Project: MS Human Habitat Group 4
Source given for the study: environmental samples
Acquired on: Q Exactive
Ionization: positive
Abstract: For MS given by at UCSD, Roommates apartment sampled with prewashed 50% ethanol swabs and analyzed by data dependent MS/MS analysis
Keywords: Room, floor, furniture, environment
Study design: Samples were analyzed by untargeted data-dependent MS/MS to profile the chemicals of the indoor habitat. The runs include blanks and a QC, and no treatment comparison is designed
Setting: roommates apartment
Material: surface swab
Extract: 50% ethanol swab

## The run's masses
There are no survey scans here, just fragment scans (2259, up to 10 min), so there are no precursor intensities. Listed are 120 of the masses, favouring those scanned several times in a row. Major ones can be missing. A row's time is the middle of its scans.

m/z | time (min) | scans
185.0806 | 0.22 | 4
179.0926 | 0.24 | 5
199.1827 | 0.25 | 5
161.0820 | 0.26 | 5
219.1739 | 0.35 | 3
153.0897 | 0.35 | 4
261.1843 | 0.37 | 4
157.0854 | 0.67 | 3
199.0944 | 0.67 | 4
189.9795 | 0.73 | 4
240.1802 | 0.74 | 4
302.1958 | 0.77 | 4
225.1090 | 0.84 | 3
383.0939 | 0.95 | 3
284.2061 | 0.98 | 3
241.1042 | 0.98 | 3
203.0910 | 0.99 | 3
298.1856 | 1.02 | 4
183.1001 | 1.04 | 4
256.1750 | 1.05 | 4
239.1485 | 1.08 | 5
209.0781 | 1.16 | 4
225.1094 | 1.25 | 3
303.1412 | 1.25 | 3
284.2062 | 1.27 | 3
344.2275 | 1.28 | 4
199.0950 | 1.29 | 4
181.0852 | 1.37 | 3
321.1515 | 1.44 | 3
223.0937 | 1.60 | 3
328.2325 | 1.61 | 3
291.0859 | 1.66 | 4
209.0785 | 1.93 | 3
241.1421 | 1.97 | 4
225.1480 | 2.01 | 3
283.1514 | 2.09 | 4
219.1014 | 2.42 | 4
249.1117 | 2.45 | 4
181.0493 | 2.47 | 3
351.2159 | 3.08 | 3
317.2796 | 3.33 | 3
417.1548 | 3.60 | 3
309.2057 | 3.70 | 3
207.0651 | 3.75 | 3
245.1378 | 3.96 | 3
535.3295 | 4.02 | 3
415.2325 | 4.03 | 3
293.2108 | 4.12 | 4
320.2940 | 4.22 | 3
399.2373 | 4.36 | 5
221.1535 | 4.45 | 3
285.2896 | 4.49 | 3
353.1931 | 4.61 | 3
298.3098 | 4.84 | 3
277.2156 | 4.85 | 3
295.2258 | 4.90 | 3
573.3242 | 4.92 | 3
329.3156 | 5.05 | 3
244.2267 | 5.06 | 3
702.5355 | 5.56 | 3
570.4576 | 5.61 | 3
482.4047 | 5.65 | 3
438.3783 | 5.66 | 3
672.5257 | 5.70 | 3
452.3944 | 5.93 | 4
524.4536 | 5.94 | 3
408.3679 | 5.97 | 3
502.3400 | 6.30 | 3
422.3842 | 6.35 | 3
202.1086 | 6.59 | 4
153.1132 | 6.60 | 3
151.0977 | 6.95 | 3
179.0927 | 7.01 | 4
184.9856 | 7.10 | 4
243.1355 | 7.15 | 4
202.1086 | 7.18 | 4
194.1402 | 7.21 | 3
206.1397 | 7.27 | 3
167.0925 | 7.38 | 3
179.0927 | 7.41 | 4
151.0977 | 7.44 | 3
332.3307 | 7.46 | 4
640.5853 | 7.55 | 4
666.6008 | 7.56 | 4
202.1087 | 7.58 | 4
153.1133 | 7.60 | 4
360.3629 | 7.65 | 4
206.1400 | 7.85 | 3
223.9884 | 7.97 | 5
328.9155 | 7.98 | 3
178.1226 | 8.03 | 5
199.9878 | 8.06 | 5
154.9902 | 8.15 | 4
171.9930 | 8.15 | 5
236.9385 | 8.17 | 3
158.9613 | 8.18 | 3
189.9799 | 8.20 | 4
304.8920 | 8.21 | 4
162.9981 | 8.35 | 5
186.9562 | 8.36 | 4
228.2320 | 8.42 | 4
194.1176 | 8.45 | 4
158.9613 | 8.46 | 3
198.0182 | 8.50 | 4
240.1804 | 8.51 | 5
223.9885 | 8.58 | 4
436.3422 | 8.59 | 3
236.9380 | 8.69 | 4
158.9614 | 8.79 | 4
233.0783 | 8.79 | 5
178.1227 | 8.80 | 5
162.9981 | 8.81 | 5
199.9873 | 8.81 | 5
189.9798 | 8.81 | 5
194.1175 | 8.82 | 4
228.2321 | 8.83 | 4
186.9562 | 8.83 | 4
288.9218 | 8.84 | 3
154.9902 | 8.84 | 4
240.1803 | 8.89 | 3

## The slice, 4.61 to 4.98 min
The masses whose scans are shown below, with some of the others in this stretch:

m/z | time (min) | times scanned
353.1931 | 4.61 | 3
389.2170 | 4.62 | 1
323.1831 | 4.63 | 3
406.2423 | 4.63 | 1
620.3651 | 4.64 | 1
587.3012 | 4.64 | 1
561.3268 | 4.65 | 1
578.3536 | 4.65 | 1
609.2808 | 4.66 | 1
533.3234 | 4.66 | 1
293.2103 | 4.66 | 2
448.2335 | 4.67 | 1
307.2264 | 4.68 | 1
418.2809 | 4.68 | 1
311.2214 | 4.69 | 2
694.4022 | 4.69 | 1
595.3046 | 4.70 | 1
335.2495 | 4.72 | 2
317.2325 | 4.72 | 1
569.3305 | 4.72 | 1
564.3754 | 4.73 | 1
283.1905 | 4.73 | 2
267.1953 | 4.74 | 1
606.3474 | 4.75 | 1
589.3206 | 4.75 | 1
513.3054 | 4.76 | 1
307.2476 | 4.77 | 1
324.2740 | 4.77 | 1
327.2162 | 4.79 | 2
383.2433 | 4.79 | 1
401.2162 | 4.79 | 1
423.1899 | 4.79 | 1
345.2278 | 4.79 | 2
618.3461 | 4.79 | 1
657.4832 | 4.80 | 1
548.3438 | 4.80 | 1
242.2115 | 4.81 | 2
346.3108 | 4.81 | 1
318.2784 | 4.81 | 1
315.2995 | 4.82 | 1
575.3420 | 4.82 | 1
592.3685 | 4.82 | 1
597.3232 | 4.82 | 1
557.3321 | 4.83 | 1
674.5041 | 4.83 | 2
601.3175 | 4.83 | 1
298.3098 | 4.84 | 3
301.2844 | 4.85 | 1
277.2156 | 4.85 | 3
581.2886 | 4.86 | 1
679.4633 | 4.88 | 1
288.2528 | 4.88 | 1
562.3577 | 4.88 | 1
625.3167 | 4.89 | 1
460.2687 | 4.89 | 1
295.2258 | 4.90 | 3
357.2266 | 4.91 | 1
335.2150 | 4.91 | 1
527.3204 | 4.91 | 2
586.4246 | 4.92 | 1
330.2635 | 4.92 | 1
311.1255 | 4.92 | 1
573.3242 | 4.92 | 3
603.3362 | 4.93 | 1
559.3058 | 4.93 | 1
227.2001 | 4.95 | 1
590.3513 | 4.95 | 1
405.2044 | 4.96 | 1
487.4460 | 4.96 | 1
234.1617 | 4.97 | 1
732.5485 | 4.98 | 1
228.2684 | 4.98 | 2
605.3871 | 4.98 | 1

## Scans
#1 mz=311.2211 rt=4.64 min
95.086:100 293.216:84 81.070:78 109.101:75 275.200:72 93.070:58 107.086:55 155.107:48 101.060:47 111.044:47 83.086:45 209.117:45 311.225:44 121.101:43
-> The ion is C18H31O4+. Likely class: Fatty Acyls.
Fragment ions:
  311.225 C18H31O4+ (precursor)
  275.200 C18H27O2+ (2 H2O lost)
  209.117 C12H17O3+
  155.107 C9H15O2+
  121.101 C9H13+
  111.044 C6H7O2+
  109.101 C8H13+
  107.086 C8H11+
  101.060 C5H9O2+
  95.086 C7H11+
  93.070 C7H9+
  83.086 C6H11+
  81.070 C6H9+

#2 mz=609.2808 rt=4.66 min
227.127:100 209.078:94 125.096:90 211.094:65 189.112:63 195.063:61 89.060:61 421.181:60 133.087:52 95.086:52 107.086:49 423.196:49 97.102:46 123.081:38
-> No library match. Formula: undetermined. Low-mass fragments fit 125.096 C8H13O+, 123.081 C8H11O+, 107.086 C8H11+, 97.102 C7H13+, 95.086 C7H11+, 89.060 C4H9O2+. Possible markers: 89.060 (polyethylene glycol unit).

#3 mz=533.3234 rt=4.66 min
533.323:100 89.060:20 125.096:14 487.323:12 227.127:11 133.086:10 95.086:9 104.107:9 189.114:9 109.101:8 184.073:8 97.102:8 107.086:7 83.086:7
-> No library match. Candidate ion formulas, none certain: C26H49N2O7S+, score 0.08. Low-mass fragments fit 133.086 C6H13O3+, 125.096 C8H13O+, 109.101 C8H13+, 107.086 C8H11+, 104.107 C5H14NO+, 97.102 C7H13+, 95.086 C7H11+, 89.060 C4H9O2+, 83.086 C6H11+. Possible markers: 133.086 (polyethylene glycol unit), 104.107 (choline), 89.060 (polyethylene glycol unit).

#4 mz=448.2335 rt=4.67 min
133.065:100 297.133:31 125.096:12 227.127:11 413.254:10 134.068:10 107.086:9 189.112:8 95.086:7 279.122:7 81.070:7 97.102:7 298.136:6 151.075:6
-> C24H34NO7+; most likely C24H30O7 as [M+NH4]+. No structure assigned.
Fragment ions:
  297.133 C15H21O6+
  279.122 C15H19O5+
  227.127 C12H19O4+
  189.112 C9H17O4+
  151.075 C9H11O2+
  133.065 C9H9O+
  125.096 C8H13O+
  107.086 C8H11+
  97.102 C7H13+
  95.086 C7H11+
  81.070 C6H9+

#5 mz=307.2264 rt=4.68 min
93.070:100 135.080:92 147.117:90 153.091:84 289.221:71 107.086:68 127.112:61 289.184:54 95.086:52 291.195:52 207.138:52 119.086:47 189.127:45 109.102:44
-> C19H31O3+; most likely C19H30O3 as [M+H]+. No structure assigned.
Fragment ions:
  207.138 C13H19O2+
  189.127 C13H17O+
  153.091 C9H13O2+
  147.117 C11H15+
  135.080 C9H11O+
  127.112 C8H15O+
  119.086 C9H11+
  109.102 C8H13+
  107.086 C8H11+
  95.086 C7H11+
  93.070 C7H9+

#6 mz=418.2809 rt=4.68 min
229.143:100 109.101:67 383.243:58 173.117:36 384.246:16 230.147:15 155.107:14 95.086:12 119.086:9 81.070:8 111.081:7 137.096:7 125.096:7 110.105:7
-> Tentative composition C21H40NO7+.
Fragment ions:
  383.243 C21H35O6+ (H2O + NH3 lost)
  229.143 C12H21O4+
  173.117 C9H17O3+
  155.107 C9H15O2+
  137.096 C9H13O+
  125.096 C8H13O+
  119.086 C9H11+
  111.081 C7H11O+
  109.101 C8H13+
  95.086 C7H11+
  81.070 C6H9+

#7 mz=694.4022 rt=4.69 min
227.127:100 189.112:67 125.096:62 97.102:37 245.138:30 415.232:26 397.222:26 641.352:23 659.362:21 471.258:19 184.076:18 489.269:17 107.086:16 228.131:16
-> C33H60NO14+; most likely C33H56O14 as [M+NH4]+. No structure assigned.
Fragment ions:
  659.362 C33H55O13+ (H2O + NH3 lost)
  641.352 C33H53O12+ (2 H2O + NH3 lost)
  489.269 C24H41O10+
  471.258 C24H39O9+
  415.232 C21H35O8+
  397.222 C21H33O7+
  245.138 C12H21O5+
  227.127 C12H19O4+
  189.112 C9H17O4+
  184.076 C12H10NO+
  125.096 C8H13O+
  107.086 C8H11+
  97.102 C7H13+

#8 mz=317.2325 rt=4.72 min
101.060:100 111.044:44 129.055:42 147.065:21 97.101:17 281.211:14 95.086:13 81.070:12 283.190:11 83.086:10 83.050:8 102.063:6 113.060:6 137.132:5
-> C17H33O5+; most likely C17H32O5 as [M+H]+. No structure assigned.
Fragment ions:
  283.190 C16H27O4+
  281.211 C17H29O3+ (2 H2O lost)
  147.065 C6H11O4+
  137.132 C10H17+
  129.055 C6H9O3+
  113.060 C6H9O2+
  111.044 C6H7O2+
  101.060 C5H9O2+
  97.101 C7H13+
  95.086 C7H11+
  83.086 C6H11+
  83.050 C5H7O+
  81.070 C6H9+

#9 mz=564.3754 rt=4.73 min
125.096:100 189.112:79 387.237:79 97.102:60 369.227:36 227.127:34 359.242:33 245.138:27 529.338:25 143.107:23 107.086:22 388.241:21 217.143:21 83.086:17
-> C28H54NO10+; most likely C28H50O10 as [M+NH4]+. No structure assigned.
Fragment ions:
  529.338 C28H49O9+ (H2O + NH3 lost)
  387.237 C20H35O7+
  359.242 C19H35O6+
  245.138 C12H21O5+
  227.127 C12H19O4+
  217.143 C11H21O4+
  189.112 C9H17O4+
  143.107 C8H15O2+
  125.096 C8H13O+
  107.086 C8H11+
  97.102 C7H13+
  83.086 C6H11+

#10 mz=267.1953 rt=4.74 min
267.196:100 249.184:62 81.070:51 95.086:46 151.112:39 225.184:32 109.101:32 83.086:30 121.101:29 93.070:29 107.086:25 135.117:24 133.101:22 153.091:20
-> C16H27O3+; most likely C16H26O3 as [M+H]+. No structure assigned.
Fragment ions:
  267.196 C16H27O3+ (precursor)
  249.184 C16H25O2+ (H2O lost)
  225.184 C14H25O2+ (C2H2O lost)
  153.091 C9H13O2+
  151.112 C10H15O+
  135.117 C10H15+
  133.101 C10H13+
  121.101 C9H13+
  109.101 C8H13+
  107.086 C8H11+
  95.086 C7H11+
  93.070 C7H9+
  83.086 C6H11+
  81.070 C6H9+

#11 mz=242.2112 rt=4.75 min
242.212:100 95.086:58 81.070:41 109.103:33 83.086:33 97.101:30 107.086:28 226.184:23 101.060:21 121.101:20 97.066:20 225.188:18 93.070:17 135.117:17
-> The ion is C14H28NO2+.
Fragment ions:
  242.212 C14H28NO2+ (precursor)
  121.101 C9H13+
  107.086 C8H11+
  101.060 C5H9O2+
  97.101 C7H13+
  95.086 C7H11+
  93.070 C7H9+
  83.086 C6H11+
  81.070 C6H9+

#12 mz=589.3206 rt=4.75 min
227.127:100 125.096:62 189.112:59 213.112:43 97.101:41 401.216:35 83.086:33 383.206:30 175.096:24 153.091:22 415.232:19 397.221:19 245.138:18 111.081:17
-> The ion is C29H49O12+. Likely class: Glycerolipids.
Fragment ions:
  415.232 C21H35O8+
  401.216 C20H33O8+
  397.221 C21H33O7+
  383.206 C20H31O7+
  227.127 C12H19O4+
  213.112 C11H17O4+
  189.112 C9H17O4+
  175.096 C8H15O4+
  153.091 C9H13O2+
  125.096 C8H13O+
  111.081 C7H11O+
  97.101 C7H13+
  83.086 C6H11+

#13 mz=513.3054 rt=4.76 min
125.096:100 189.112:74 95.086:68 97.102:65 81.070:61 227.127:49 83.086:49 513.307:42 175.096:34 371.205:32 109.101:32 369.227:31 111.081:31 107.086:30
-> Formula only (level 4): ion C27H45O9+; adduct uncertain.
Fragment ions:
  513.307 C27H45O9+ (precursor)
  369.227 C20H33O6+
  227.127 C12H19O4+
  189.112 C9H17O4+
  175.096 C8H15O4+
  125.096 C8H13O+
  111.081 C7H11O+
  109.101 C8H13+
  107.086 C8H11+
  97.102 C7H13+
  95.086 C7H11+
  83.086 C6H11+
  81.070 C6H9+

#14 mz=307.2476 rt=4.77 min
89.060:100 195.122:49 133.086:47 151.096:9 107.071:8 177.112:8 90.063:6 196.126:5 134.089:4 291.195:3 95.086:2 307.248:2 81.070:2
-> C16H35O5+; most likely C16H34O5 as [M+H]+. No structure assigned. Likely class: Organooxygen compounds.
Fragment ions:
  307.248 C16H35O5+ (precursor)
  195.122 C8H19O5+
  177.112 C8H17O4+
  151.096 C6H15O4+
  133.086 C6H13O3+
  107.071 C4H11O3+
  89.060 C4H9O2+
Possible structures for C16H34O5 [M+H]+ (probability):
  CCCCCCCCOCCOCCOCCOCCO (34%)
  other (66%)

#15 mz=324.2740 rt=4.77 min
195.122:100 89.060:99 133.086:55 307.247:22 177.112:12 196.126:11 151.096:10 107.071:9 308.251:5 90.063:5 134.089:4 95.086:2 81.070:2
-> Comes out with scan 14, and together they fit one molecule, C16H34O5, as [M+H]+ there and [M+NH4]+ here. [M+NH4]+ of C16H34O5, probably CCCCCCCCOCCOCCOCCOCCO. Likely class: Organooxygen compounds.
Fragment ions:
  307.247 C16H35O5+ (NH3 lost)
  195.122 C8H19O5+
  177.112 C8H17O4+
  151.096 C6H15O4+
  133.086 C6H13O3+
  107.071 C4H11O3+
  89.060 C4H9O2+
Possible structures for C16H34O5 [M+NH4]+ (probability):
  CCCCCCCCOCCOCCOCCOCCO (72%)
  other (28%)

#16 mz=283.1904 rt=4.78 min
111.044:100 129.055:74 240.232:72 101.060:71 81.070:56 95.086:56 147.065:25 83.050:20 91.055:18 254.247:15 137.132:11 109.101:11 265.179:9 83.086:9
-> C16H27O4+; most likely C16H26O4 as [M+H]+. No structure assigned.
Fragment ions:
  265.179 C16H25O3+ (H2O lost)
  147.065 C6H11O4+
  137.132 C10H17+
  129.055 C6H9O3+
  111.044 C6H7O2+
  109.101 C8H13+
  101.060 C5H9O2+
  95.086 C7H11+
  91.055 C7H7+
  83.086 C6H11+
  83.050 C5H7O+
  81.070 C6H9+
Possible structures for C16H26O4 [M+H]+ (probability):
  CCCCCC=CC=CCOC(=O)CCCCC(=O)O (in silico) (10%)
  6-(3,7-dimethylocta-2,6-dienoxy)-6-oxohexanoic acid, CC(C)=CCCC(C)=CCOC(=O)CCCCC(=O)O (6%)
  other (84%)

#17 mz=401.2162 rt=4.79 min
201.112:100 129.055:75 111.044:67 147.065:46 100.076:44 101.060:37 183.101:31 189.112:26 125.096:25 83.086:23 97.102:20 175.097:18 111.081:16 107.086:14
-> The ion is C20H33O8+.
Fragment ions:
  201.112 C10H17O4+
  189.112 C9H17O4+
  183.101 C10H15O3+
  175.097 C8H15O4+
  147.065 C6H11O4+
  129.055 C6H9O3+
  125.096 C8H13O+
  111.081 C7H11O+
  111.044 C6H7O2+
  107.086 C8H11+
  101.060 C5H9O2+
  97.102 C7H13+
  83.086 C6H11+

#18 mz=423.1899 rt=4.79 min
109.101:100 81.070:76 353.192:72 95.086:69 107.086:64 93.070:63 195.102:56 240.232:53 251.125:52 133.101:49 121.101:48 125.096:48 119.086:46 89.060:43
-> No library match. Formula: undetermined. Low-mass fragments fit 133.101 C10H13+, 125.096 C8H13O+, 121.101 C9H13+, 119.086 C9H11+, 109.101 C8H13+, 107.086 C8H11+, 95.086 C7H11+, 93.070 C7H9+, 89.060 C4H9O2+, 81.070 C6H9+. Possible markers: 89.060 (polyethylene glycol unit).

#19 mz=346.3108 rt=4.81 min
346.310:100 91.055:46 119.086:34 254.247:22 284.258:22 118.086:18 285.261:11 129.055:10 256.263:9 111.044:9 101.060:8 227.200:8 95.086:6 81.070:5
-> The ion is C23H40NO+.
Fragment ions:
  346.310 C23H40NO+ (precursor)
  256.263 C16H34NO+ (C7H6 lost)
  254.247 C16H32NO+ (C7H8 lost)
  119.086 C9H11+
  95.086 C7H11+
  91.055 C7H7+
  81.070 C6H9+

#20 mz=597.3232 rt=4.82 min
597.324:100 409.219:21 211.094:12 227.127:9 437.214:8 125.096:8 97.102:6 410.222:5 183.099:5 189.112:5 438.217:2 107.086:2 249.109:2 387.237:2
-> Tentative composition C29H50NaO11+.
Fragment ions:
  597.324 C29H50NaO11+ (precursor)
  437.214 C21H34NaO8+
  409.219 C20H34NaO7+
  387.237 C18H36NaO7+
  249.109 C12H18NaO4+
  227.127 C12H19O4+
  211.094 C9H16NaO4+
  189.112 C9H17O4+
  183.099 C8H16NaO3+
  125.096 C8H13O+
  107.086 C8H11+
  97.102 C7H13+

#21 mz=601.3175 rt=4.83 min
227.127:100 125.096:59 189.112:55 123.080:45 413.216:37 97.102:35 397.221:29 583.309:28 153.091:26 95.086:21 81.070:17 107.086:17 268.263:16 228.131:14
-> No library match. Formula: undetermined. Precursor loses H2O to 583.309. Low-mass fragments fit 125.096 C8H13O+, 123.080 C8H11O+, 107.086 C8H11+, 97.102 C7H13+, 95.086 C7H11+, 81.070 C6H9+.

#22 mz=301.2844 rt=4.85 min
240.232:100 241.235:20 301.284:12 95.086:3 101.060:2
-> Likely lauramidopropyl dimethylamine oxide, CCCCCCCCCCCC(=O)NCCC[N+](C)(C)[O-] or a close isomer (C17H36N2O2, [M+H]+). Likely class: Fatty Acyls.
Fragment ions:
  301.284 C17H37N2O2+ (precursor)
  240.232 C15H30NO+ (C2H7NO lost)

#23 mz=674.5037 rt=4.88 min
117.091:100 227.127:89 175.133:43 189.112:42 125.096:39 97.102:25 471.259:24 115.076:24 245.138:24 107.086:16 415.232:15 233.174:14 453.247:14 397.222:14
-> Likely PPG (11), CC(O)COC(C)COC(C)COC(C)COC(C)COC(C)COC(C)COC(C)COC(C)COC(C)COC(C)CO or a close isomer (C33H68O12, [M+NH4]+). Likely class: Organooxygen compounds. A better scan would help confirm this.
Fragment ions:
  233.174 C12H25O4+
  227.127 C12H19O4+
  189.112 C9H17O4+
  175.133 C9H19O3+
  125.096 C8H13O+
  117.091 C6H13O2+
  115.076 C6H11O2+
  107.086 C8H11+
  97.102 C7H13+
Possible structures for C33H68O12 [M+NH4]+ (probability):
  PPG (11), CC(O)COC(C)COC(C)COC(C)COC(C)COC(C)COC(C)COC(C)COC(C)COC(C)COC(C)CO (37%)
  other (63%)

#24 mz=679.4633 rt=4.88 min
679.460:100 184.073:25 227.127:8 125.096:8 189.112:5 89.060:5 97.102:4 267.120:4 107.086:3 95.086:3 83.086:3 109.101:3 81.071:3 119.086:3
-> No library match. Formula: undetermined. Low-mass fragments fit 125.096 C8H13O+, 119.086 C9H11+, 109.101 C8H13+, 107.086 C8H11+, 97.102 C7H13+, 95.086 C7H11+, 89.060 C4H9O2+, 83.086 C6H11+. Possible markers: 89.060 (polyethylene glycol unit).

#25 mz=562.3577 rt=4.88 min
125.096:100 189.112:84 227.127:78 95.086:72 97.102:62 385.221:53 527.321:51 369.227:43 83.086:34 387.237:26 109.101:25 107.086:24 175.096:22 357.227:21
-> Tentative composition C28H52NO10+.
Fragment ions:
  527.321 C28H47O9+ (H2O + NH3 lost)
  387.237 C20H35O7+
  385.221 C20H33O7+
  369.227 C20H33O6+
  357.227 C19H33O6+
  227.127 C12H19O4+
  189.112 C9H17O4+
  175.096 C8H15O4+
  125.096 C8H13O+
  109.101 C8H13+
  107.086 C8H11+
  97.102 C7H13+
  95.086 C7H11+
  83.086 C6H11+

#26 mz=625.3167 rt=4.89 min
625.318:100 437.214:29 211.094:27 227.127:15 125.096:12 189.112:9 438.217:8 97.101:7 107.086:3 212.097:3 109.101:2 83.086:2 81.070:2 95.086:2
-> Tentative composition C30H50NaO12+.
Fragment ions:
  625.318 C30H50NaO12+ (precursor)
  437.214 C21H34NaO8+
  227.127 C12H19O4+
  211.094 C9H16NaO4+
  189.112 C9H17O4+
  125.096 C8H13O+
  109.101 C8H13+
  107.086 C8H11+
  97.101 C7H13+
  95.086 C7H11+
  83.086 C6H11+
  81.070 C6H9+

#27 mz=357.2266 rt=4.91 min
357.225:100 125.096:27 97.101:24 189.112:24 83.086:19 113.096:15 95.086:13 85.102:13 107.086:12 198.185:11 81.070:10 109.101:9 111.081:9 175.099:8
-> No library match. Formula: undetermined. Low-mass fragments fit 125.096 C8H13O+, 113.096 C7H13O+, 111.081 C7H11O+, 109.101 C8H13+, 107.086 C8H11+, 97.101 C7H13+, 95.086 C7H11+, 85.102 C6H13+, 83.086 C6H11+, 81.070 C6H9+.

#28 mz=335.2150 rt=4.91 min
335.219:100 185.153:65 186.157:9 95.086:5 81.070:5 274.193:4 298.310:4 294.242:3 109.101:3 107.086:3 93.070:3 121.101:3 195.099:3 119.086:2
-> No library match. Formula: undetermined. Low-mass fragments fit 109.101 C8H13+, 107.086 C8H11+, 95.086 C7H11+, 81.070 C6H9+.

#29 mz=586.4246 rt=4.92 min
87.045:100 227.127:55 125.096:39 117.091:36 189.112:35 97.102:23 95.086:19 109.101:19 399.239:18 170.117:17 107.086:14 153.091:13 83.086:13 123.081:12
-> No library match. Formula: undetermined. Low-mass fragments fit 125.096 C8H13O+, 123.081 C8H11O+, 117.091 C6H13O2+, 109.101 C8H13+, 107.086 C8H11+, 97.102 C7H13+, 95.086 C7H11+, 87.045 C4H7O2+, 83.086 C6H11+.

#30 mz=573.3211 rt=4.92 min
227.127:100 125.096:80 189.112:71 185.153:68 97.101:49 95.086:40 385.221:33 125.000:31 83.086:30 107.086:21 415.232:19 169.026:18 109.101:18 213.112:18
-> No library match. Candidate ion formulas, none certain: C31H50NaO6S+, score 0.38. Low-mass fragments fit 125.096 C8H13O+, 109.101 C8H13+, 107.086 C8H11+, 97.101 C7H13+, 95.086 C7H11+, 83.086 C6H11+.

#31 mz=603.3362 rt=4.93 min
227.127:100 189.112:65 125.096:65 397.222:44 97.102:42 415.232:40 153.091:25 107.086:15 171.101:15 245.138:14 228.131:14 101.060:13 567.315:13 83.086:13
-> Tentative composition C30H51O12+.
Fragment ions:
  567.315 C30H47O10+ (2 H2O lost)
  415.232 C21H35O8+
  397.222 C21H33O7+
  245.138 C12H21O5+
  227.127 C12H19O4+
  189.112 C9H17O4+
  171.101 C9H15O3+
  153.091 C9H13O2+
  125.096 C8H13O+
  107.086 C8H11+
  101.060 C5H9O2+
  97.102 C7H13+
  83.086 C6H11+

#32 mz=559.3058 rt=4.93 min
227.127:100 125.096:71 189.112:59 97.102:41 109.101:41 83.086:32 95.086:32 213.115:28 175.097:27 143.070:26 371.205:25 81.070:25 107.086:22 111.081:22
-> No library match. Formula: undetermined. Low-mass fragments fit 143.070 C7H11O3+, 125.096 C8H13O+, 111.081 C7H11O+, 109.101 C8H13+, 107.086 C8H11+, 97.102 C7H13+, 95.086 C7H11+, 83.086 C6H11+, 81.070 C6H9+.

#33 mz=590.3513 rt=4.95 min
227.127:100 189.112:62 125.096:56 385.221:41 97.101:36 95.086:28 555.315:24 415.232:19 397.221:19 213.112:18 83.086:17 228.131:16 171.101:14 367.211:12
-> Tentative composition C29H52NO11+.
Fragment ions:
  555.315 C29H47O10+ (H2O + NH3 lost)
  415.232 C21H35O8+
  397.221 C21H33O7+
  385.221 C20H33O7+
  367.211 C20H31O6+
  227.127 C12H19O4+
  213.112 C11H17O4+
  189.112 C9H17O4+
  171.101 C9H15O3+
  125.096 C8H13O+
  97.101 C7H13+
  95.086 C7H11+
  83.086 C6H11+

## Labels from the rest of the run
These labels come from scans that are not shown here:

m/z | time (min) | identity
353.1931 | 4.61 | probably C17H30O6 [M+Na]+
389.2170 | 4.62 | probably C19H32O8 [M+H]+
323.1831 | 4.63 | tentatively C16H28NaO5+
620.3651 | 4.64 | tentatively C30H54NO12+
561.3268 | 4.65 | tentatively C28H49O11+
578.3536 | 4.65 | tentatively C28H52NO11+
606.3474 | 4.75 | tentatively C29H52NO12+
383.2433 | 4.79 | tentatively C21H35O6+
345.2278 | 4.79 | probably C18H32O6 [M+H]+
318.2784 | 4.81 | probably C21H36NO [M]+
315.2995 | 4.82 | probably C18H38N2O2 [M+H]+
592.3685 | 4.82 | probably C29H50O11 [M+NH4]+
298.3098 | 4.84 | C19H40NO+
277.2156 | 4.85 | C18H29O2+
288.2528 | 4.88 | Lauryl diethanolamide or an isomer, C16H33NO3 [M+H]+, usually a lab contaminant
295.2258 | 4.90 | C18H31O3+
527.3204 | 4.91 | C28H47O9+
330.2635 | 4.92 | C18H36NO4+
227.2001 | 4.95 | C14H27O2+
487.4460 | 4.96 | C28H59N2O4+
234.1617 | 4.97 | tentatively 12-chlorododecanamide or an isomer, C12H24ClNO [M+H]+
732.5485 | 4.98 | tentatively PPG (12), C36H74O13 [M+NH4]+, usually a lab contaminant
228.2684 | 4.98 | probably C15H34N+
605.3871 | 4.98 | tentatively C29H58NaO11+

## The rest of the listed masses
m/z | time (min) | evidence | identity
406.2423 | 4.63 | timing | probably [M+NH4]+ of the molecule that gives 389.2170 (C19H32O8)
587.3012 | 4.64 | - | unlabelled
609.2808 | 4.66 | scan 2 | unlabelled
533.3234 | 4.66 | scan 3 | unlabelled
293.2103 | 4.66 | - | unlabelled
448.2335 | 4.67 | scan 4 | probably C24H30O7 [M+NH4]+
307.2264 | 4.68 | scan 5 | probably C19H30O3 [M+H]+
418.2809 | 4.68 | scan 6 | tentatively C21H40NO7+
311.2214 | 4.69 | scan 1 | C18H31O4+
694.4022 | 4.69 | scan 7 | probably C33H56O14 [M+NH4]+
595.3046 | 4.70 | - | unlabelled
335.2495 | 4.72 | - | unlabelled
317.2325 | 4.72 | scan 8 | probably C17H32O5 [M+H]+
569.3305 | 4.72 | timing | probably [M+Na]+ of the molecule that gives 564.3754 (C28H50O10)
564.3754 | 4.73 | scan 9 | probably C28H50O10 [M+NH4]+
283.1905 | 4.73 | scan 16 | probably C16H26O4 [M+H]+
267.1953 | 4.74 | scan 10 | probably C16H26O3 [M+H]+
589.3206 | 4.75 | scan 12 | C29H49O12+
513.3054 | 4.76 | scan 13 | C27H45O9+
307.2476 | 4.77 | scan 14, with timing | probably [M+H]+ of the molecule that gives 324.2740 (likely CCCCCCCCOCCOCCOCCOCCO), usually a lab contaminant
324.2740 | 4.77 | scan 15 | likely CCCCCCCCOCCOCCOCCOCCO, C16H34O5 [M+NH4]+, usually a lab contaminant
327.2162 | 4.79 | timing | probably [M+H-H2O]+ of the molecule that gives 345.2278 (C18H32O6)
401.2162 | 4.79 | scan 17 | C20H33O8+
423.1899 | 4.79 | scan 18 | unlabelled
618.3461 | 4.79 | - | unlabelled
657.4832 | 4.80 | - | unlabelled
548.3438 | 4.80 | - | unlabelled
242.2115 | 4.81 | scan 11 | C14H28NO2+
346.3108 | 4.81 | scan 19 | C23H40NO+
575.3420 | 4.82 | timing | probably [M+H]+ of the molecule that gives 592.3685 (C29H50O11)
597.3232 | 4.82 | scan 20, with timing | probably [M+Na]+ of the molecule that gives 592.3685 (C29H50O11)
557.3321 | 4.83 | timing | probably [M+H-H2O]+ of the molecule that gives 592.3685 (C29H50O11)
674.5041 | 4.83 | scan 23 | likely PPG (11) or an isomer, C33H68O12 [M+NH4]+, usually a lab contaminant
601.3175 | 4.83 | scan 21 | unlabelled
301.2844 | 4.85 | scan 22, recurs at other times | likely lauramidopropyl dimethylamine oxide or an isomer, C17H36N2O2 [M+H]+, usually a lab contaminant (perhaps background, or a peak's tail)
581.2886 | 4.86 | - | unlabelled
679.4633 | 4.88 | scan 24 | unlabelled
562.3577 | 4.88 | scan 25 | tentatively C28H52NO10+
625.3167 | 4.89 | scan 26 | tentatively C30H50NaO12+
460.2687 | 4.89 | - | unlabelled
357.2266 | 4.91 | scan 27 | unlabelled
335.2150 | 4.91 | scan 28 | unlabelled
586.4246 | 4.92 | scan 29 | unlabelled
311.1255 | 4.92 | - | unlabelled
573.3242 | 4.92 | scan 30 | unlabelled
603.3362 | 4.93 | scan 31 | tentatively C30H51O12+
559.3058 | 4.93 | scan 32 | unlabelled
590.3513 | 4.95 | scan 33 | tentatively C29H52NO11+
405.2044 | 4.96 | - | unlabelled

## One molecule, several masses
- At 4.62 min, 2 masses probably come from one molecule, C19H32O8: 389.2170 [M+H]+ and 406.2423 [M+NH4]+.
- At 4.73 min, 2 masses probably come from one molecule, C28H50O10: 564.3754 [M+NH4]+ and 569.3305 [M+Na]+.
- At 4.77 min, 2 masses probably come from one molecule, likely CCCCCCCCOCCOCCOCCOCCO (C16H34O5), usually a lab contaminant: 324.2740 [M+NH4]+ and 307.2476 [M+H]+.
- At 4.79 min, 2 masses probably come from one molecule, C18H32O6: 345.2278 [M+H]+ and 327.2162 [M+H-H2O]+.
- At 4.82 min, 4 masses probably come from one molecule, C29H50O11: 592.3685 [M+NH4]+, 575.3420 [M+H]+, 597.3232 [M+Na]+ and 557.3321 [M+H-H2O]+.